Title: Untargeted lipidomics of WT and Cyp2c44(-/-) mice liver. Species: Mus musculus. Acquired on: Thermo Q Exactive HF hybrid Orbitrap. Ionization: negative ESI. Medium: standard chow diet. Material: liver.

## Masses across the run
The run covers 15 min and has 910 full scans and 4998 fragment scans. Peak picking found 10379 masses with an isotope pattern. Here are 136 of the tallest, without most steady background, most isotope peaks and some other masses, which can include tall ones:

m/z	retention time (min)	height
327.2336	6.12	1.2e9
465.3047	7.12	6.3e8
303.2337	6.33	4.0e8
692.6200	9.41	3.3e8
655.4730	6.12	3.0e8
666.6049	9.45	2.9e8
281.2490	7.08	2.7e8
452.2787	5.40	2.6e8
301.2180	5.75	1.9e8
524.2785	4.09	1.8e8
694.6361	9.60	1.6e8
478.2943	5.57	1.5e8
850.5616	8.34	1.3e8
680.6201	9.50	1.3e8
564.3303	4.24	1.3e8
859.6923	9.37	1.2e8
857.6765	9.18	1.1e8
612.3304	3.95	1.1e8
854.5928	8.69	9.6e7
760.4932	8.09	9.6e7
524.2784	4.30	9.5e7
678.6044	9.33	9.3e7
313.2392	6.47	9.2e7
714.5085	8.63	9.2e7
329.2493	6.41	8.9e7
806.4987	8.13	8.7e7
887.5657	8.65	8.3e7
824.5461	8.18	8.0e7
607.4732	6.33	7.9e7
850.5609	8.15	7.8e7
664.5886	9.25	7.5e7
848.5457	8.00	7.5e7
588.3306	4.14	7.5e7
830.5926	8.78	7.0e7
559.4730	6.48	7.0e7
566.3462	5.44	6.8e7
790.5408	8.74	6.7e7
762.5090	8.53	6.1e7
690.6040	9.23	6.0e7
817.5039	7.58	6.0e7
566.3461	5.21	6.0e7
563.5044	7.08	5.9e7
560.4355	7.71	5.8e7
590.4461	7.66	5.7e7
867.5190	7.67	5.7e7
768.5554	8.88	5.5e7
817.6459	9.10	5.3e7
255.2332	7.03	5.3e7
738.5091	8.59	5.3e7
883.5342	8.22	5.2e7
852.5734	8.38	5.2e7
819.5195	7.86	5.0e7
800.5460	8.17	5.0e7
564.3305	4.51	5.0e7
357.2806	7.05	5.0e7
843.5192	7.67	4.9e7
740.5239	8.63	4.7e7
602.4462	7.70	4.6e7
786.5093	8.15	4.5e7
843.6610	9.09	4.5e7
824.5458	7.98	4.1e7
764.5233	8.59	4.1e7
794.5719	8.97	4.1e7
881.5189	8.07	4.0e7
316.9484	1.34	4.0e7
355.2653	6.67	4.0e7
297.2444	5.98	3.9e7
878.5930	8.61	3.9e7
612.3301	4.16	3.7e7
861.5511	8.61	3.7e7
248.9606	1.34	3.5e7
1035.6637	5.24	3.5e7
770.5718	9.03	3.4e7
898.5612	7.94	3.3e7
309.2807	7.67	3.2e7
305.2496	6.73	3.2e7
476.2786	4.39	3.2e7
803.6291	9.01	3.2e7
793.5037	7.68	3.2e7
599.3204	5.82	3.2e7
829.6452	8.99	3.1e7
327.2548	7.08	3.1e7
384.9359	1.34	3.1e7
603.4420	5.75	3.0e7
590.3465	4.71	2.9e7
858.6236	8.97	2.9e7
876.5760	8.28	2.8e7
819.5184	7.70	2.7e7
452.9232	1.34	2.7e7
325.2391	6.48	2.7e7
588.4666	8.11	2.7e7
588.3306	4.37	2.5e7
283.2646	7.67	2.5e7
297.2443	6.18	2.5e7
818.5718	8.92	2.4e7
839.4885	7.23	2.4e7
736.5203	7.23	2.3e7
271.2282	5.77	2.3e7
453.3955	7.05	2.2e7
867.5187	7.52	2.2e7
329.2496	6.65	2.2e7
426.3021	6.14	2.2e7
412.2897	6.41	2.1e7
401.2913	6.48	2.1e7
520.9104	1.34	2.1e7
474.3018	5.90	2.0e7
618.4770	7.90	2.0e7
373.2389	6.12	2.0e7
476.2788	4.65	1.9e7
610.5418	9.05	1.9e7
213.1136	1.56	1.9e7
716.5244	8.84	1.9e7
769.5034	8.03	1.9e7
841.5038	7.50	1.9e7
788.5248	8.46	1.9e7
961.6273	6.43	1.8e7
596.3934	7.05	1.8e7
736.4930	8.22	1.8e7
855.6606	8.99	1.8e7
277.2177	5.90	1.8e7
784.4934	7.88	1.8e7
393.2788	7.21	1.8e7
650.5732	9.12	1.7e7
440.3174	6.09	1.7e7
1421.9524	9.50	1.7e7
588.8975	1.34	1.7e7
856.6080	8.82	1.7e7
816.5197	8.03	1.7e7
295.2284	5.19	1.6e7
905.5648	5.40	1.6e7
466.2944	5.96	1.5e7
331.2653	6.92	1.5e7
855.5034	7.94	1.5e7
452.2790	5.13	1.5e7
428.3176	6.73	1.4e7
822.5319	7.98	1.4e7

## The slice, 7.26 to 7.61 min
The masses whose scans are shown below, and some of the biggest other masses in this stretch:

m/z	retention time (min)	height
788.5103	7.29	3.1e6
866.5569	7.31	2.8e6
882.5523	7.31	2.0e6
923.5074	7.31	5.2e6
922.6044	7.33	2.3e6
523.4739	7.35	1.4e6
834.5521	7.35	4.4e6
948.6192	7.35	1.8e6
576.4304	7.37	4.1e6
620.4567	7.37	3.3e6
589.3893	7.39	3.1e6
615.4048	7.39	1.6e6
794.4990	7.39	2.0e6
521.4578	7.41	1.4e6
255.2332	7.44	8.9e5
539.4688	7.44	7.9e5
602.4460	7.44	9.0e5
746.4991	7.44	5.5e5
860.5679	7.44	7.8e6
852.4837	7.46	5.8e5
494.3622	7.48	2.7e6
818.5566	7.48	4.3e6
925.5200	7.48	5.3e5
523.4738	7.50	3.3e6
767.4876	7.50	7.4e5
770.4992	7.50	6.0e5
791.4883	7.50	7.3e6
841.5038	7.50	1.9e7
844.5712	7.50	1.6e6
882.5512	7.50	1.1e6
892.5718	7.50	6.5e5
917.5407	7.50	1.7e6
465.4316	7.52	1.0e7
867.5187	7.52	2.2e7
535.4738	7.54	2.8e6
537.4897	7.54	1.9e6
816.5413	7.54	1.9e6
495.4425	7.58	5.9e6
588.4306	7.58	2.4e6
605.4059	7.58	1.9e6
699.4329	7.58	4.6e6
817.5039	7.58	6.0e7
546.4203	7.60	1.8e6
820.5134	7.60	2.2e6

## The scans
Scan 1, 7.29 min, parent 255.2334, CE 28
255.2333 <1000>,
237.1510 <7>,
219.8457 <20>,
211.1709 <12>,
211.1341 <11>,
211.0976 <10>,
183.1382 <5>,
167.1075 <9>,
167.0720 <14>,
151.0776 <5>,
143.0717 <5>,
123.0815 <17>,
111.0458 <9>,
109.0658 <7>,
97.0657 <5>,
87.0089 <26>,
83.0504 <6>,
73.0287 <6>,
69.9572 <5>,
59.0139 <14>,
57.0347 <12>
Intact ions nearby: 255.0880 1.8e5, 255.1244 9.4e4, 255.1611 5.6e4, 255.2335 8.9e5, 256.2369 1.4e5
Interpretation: Composition C16H31O2-; not identified further. May be an in-source fragment.

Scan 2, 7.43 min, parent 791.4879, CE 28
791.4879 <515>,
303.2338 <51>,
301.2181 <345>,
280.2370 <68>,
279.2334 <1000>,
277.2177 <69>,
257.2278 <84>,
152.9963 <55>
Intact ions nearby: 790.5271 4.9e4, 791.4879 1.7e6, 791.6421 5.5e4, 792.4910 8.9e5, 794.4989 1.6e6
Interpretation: phosphatidylglycerol (or its isomer BMP); PG 18:2_20:5; C44H73O10P; [M-H]-.
Peak formulas, by exact mass: 152.9963 = C3H6O5P-; 257.2278 = C19H29-; 277.2177 = C18H29O2-; 279.2334 = C18H31O2-; 301.2181 = C20H29O2-; 303.2338 = C20H31O2-; 791.4879 = C44H72O10P- (precursor)

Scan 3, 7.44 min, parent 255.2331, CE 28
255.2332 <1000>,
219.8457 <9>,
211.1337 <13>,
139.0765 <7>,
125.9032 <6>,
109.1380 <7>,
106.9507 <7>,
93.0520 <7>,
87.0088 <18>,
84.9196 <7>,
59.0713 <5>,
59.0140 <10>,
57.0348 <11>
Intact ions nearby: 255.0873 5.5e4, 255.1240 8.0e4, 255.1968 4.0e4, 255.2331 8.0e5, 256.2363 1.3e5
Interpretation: Ion formula probably C16H31O2-.

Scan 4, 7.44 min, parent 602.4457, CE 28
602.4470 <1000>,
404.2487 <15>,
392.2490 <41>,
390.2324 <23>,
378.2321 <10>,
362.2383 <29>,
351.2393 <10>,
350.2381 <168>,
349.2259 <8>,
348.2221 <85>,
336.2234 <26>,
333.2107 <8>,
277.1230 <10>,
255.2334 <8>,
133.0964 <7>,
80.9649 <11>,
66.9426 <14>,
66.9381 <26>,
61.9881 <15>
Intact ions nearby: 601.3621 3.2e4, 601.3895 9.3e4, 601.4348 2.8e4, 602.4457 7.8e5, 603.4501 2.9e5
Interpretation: Ion formula probably C33H64NO6S-.
Structure candidates for C33H65NO6S [M-H]-, most likely first: CCCCCCC=CCCCCCCC(O)C(=O)N(CC(O)CCCCCCCCCCCCCC)CS(=O)(=O)O 8%; CCCCCCCCC=CCCCCC(O)C(=O)NC(CS(=O)(=O)O)C(O)CCCCCCCCCCCCCC 3%; not listed 89%
Peak formulas, by exact mass: 80.9649 = HO3S-; 255.2334 = C16H31O2-; 333.2107 = C17H33O4S-; 348.2221 = C17H34NO4S-; 350.2381 = C17H36NO4S-; 362.2383 = C18H36NO4S-; 378.2321 = C18H36NO5S-; 390.2324 = C19H36NO5S-; 392.2490 = C19H38NO5S-; 404.2487 = C20H38NO5S-; 602.4470 = C33H64NO6S- (precursor)

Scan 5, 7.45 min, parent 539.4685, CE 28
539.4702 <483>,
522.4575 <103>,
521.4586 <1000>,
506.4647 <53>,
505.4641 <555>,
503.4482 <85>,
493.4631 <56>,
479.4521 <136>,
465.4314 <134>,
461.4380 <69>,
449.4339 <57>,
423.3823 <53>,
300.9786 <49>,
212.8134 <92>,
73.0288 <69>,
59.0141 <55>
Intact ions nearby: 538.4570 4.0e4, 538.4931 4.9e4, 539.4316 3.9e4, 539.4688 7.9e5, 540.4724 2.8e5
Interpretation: Composition C33H63O5-; not identified further.
Peak formulas, by exact mass: 59.0141 = C2H3O2-; 73.0288 = C3H5O2-; 461.4380 = C31H57O2- loss of C2H6O3; 465.4314 = C30H57O3- loss of C3H6O2; 493.4631 = C32H61O3- loss of CH2O2; 503.4482 = C33H59O3- loss of 2 H2O; 521.4586 = C33H61O4- loss of H2O; 539.4702 = C33H63O5- (precursor)

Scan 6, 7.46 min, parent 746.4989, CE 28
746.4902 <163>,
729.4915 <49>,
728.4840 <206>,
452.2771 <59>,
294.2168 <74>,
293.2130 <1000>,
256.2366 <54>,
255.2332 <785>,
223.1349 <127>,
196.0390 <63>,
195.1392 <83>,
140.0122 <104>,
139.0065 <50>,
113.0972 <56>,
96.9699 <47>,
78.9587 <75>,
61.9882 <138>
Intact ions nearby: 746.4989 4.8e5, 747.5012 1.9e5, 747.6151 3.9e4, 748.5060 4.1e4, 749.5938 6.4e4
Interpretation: Level 3: C39H74NO10P | [M-H]- | PE 34:2;O2 or isomer.
Peak formulas, by exact mass: 113.0972 = C7H13O-; 140.0122 = C2H7NO4P-; 196.0390 = C5H11NO5P-; 223.1349 = C13H19O3-; 255.2332 = C16H31O2-; 293.2130 = C18H29O3-; 746.4902 = C39H73NO10P- (precursor)

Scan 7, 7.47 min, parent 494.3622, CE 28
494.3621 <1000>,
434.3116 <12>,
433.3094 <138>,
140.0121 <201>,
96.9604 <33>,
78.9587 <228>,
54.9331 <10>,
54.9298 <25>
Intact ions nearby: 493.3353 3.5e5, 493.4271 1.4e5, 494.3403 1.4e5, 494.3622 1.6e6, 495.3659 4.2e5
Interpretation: C25H53NO6P-; most likely C25H54NO6P as [M-H]-. No structure assigned.
Peak formulas, by exact mass: 78.9587 = O3P-; 140.0121 = C2H7NO4P-; 433.3094 = C23H46O5P- loss of C2H7NO; 494.3621 = C25H53NO6P- (precursor)

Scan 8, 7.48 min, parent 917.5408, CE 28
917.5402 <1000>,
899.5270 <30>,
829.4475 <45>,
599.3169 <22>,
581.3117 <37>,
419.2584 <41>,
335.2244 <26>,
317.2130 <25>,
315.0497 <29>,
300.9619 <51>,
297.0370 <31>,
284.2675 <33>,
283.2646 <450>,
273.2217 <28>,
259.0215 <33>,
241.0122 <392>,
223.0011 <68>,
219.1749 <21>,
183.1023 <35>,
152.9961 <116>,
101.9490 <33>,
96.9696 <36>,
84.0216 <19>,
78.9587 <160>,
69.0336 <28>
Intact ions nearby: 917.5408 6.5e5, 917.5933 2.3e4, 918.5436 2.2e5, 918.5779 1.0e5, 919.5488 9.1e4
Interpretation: C47H82O15P-; most likely C47H83O15P as [M-H]-. No structure assigned. Class: Glycerophospholipids.
Peak formulas, by exact mass: 78.9587 = O3P-; 96.9696 = H2O4P-; 152.9961 = C3H6O5P-; 183.1023 = C10H15O3-; 219.1749 = C15H23O-; 223.0011 = C6H8O7P-; 241.0122 = C6H10O8P-; 273.2217 = C19H29O-; 283.2646 = C18H35O2-; 300.9619 = C6H6O12P-; 315.0497 = C9H16O10P-; 317.2130 = C20H29O3-; 335.2244 = C20H31O4-; 581.3117 = C27H50O11P-; 899.5270 = C47H80O14P- loss of H2O; 917.5402 = C47H82O15P- (precursor)

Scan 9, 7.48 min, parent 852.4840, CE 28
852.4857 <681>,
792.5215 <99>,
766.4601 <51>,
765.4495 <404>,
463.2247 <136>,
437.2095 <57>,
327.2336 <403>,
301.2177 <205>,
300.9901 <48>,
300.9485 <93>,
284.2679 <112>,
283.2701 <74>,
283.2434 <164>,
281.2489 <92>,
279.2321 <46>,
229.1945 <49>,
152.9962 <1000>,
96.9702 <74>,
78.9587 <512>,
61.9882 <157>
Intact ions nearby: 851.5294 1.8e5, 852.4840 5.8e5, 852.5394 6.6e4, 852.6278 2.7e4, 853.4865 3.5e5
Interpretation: Fragments are those of a phosphatidylserine. Mass fits PS 20:5_22:6, C48H72NO10P, as [M-H]-.
Peak formulas, by exact mass: 78.9587 = O3P-; 96.9702 = H2O4P-; 152.9962 = C3H6O5P-; 281.2489 = C18H33O2-; 283.2434 = C21H31-; 301.2177 = C20H29O2-; 327.2336 = C22H31O2-; 437.2095 = C23H34O6P-; 463.2247 = C25H36O6P-; 765.4495 = C45H66O8P- loss of C3H5NO2; 852.4857 = C48H71NO10P- (precursor)

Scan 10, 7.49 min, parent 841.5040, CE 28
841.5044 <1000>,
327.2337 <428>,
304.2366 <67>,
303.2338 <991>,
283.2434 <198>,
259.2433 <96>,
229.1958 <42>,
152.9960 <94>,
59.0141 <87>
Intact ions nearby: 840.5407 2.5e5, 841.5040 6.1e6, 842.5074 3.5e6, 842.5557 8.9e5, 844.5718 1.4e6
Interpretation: PG 20:4_22:6, C48H75O10P, [M-H]-; phosphatidylglycerol (or its isomer BMP) by its class-specific fragments. Chain lengths come from the fragments; sn-positions and double-bond positions are open.
Peak formulas, by exact mass: 59.0141 = C2H3O2-; 152.9960 = C3H6O5P-; 229.1958 = C17H25-; 259.2433 = C19H31-; 283.2434 = C21H31-; 303.2338 = C20H31O2-; 327.2337 = C22H31O2-; 841.5044 = C48H74O10P- (precursor)

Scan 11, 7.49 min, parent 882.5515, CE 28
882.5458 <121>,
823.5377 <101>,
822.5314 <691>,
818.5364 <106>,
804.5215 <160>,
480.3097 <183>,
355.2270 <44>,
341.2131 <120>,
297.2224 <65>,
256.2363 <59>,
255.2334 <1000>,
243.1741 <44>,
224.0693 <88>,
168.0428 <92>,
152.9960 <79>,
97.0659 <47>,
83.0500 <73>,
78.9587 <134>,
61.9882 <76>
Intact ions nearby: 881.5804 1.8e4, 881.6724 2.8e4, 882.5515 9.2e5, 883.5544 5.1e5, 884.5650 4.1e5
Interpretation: C47H81NO12P-; most likely C46H80NO10P as [M+HCOO]-. No structure assigned. Class: Glycerophospholipids.
Peak formulas, by exact mass: 78.9587 = O3P-; 83.0500 = C5H7O-; 97.0659 = C6H9O-; 152.9960 = C3H6O5P-; 168.0428 = C4H11NO4P-; 224.0693 = C7H15NO5P-; 255.2334 = C16H31O2-; 297.2224 = C21H29O-; 341.2131 = C22H29O3-; 355.2270 = C16H36O6P-; 480.3097 = C23H47NO7P-; 804.5215 = C45H75NO9P- loss of C2H6O3; 818.5364 = C46H77NO9P- loss of CH2O2 + H2O; 822.5314 = C45H77NO10P- loss of C2H4O2; 882.5458 = C47H81NO12P- (precursor)

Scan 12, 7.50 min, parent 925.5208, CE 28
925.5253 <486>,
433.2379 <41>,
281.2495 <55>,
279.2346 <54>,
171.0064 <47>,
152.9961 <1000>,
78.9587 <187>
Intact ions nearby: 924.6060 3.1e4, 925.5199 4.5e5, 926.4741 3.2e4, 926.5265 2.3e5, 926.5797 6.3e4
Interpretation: C45H83O15P2-; most likely C45H84O15P2 as [M-H]-. No structure assigned. Class: Glycerophospholipids.
Peak formulas, by exact mass: 78.9587 = O3P-; 152.9961 = C3H6O5P-; 171.0064 = C3H8O6P-; 281.2495 = C18H33O2-; 925.5253 = C45H83O15P2- (precursor)

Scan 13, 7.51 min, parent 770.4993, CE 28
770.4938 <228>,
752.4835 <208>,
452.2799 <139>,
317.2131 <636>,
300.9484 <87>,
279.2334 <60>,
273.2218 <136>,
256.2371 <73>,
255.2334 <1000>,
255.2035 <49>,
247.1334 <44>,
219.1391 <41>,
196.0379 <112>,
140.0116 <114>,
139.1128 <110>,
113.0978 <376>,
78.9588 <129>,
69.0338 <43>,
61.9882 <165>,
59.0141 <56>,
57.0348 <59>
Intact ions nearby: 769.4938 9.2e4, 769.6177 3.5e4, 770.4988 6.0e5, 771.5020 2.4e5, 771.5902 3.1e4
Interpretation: Composition C41H73NO10P-; not identified further. Class: Glycerophospholipids.
Peak formulas, by exact mass: 57.0348 = C3H5O-; 59.0141 = C2H3O2-; 69.0338 = C4H5O-; 78.9588 = O3P-; 113.0978 = C7H13O-; 139.1128 = C9H15O-; 140.0116 = C2H7NO4P-; 196.0379 = C5H11NO5P-; 219.1391 = C14H19O2-; 247.1334 = C15H19O3-; 255.2334 = C16H31O2-; 273.2218 = C19H29O-; 279.2334 = C18H31O2-; 317.2131 = C20H29O3-; 452.2799 = C21H43NO7P-; 770.4938 = C41H73NO10P- (precursor)

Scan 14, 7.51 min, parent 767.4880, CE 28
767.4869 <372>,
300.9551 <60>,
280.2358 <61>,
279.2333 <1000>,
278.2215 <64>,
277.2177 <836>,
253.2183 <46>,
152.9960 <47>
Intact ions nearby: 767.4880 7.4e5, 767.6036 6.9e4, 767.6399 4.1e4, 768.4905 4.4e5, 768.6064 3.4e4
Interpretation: Fragments are those of a phosphatidylglycerol (or its isomer BMP). Mass fits PG 18:2_18:3, C42H73O10P, as [M-H]-. Double-bond positions are not determined.
Peak formulas, by exact mass: 152.9960 = C3H6O5P-; 253.2183 = C16H29O2-; 277.2177 = C18H29O2-; 279.2333 = C18H31O2-; 767.4869 = C42H72O10P- (precursor)

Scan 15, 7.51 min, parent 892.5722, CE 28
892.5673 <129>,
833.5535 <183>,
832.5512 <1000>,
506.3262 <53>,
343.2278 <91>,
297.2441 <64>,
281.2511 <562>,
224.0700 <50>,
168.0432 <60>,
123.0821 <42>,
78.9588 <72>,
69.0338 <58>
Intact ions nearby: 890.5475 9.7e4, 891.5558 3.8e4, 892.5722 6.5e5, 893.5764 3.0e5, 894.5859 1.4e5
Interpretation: Composition C49H83NO11P-; not identified further. Class: Glycerophospholipids.
Peak formulas, by exact mass: 69.0338 = C4H5O-; 78.9588 = O3P-; 123.0821 = C8H11O-; 168.0432 = C4H11NO4P-; 224.0700 = C7H15NO5P-; 297.2441 = C18H33O3-; 343.2278 = C22H31O3-; 506.3262 = C25H49NO7P-; 832.5512 = C47H79NO9P- loss of C2H4O2; 892.5673 = C49H83NO11P- (precursor)

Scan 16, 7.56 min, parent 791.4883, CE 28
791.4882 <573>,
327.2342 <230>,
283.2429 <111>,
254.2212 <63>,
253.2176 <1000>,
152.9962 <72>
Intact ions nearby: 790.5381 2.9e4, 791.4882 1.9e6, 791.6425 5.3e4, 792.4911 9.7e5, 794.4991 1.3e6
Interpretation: phosphatidylglycerol (or its isomer BMP); PG 16:1_22:6; C44H73O10P; [M-H]-. Chain lengths come from the fragments; sn-positions and double-bond positions are open.
Peak formulas, by exact mass: 152.9962 = C3H6O5P-; 253.2176 = C16H29O2-; 283.2429 = C21H31-; 327.2342 = C22H31O2-; 791.4882 = C44H72O10P- (precursor)

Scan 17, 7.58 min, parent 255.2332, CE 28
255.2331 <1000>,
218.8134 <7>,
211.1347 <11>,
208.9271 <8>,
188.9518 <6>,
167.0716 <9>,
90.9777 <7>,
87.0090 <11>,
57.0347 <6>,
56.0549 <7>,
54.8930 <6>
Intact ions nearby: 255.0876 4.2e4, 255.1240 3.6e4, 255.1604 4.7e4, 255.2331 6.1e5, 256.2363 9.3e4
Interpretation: Ion formula probably C16H31O2-.

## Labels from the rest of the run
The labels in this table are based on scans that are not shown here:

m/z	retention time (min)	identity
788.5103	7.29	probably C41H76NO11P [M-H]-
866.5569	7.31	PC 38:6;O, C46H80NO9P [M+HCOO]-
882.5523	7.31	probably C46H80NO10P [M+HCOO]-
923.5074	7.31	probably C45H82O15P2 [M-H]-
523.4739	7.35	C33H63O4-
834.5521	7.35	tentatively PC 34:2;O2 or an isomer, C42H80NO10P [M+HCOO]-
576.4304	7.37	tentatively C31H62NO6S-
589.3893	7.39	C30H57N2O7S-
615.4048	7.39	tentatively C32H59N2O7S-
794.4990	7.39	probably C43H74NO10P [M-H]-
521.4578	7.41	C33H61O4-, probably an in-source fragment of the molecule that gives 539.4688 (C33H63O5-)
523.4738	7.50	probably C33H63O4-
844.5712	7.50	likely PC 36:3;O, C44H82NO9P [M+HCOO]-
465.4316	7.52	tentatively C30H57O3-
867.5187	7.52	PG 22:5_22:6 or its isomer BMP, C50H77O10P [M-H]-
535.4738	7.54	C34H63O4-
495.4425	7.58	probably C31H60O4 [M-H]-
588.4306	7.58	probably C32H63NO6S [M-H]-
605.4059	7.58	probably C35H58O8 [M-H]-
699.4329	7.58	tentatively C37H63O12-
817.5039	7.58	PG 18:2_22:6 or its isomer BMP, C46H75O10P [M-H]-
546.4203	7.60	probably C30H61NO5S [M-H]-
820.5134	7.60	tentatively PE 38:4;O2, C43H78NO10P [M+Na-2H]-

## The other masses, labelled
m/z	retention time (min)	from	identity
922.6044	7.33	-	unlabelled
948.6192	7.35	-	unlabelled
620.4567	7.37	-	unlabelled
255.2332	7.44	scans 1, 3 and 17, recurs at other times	probably C16H31O2- (perhaps background, or a peak's tail)
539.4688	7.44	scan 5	C33H63O5-
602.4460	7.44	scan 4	tentatively C33H64NO6S-
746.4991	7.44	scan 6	tentatively PE 34:2;O2 or an isomer, C39H74NO10P [M-H]-
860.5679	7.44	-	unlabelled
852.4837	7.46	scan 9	PS 20:5_22:6, C48H72NO10P [M-H]-
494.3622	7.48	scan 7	probably C25H54NO6P [M-H]-
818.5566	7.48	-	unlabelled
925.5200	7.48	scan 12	probably C45H84O15P2 [M-H]-
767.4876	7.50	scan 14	PG 18:2_18:3 or its isomer BMP, C42H73O10P [M-H]-
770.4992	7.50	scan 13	C41H73NO10P-
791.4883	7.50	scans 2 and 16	PG 18:2_20:5 or its isomer BMP, C44H73O10P [M-H]-
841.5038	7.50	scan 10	PG 20:4_22:6 or its isomer BMP, C48H75O10P [M-H]-
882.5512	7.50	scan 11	probably C46H80NO10P [M+HCOO]-
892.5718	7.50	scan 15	C49H83NO11P-
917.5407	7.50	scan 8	probably C47H83O15P [M-H]-
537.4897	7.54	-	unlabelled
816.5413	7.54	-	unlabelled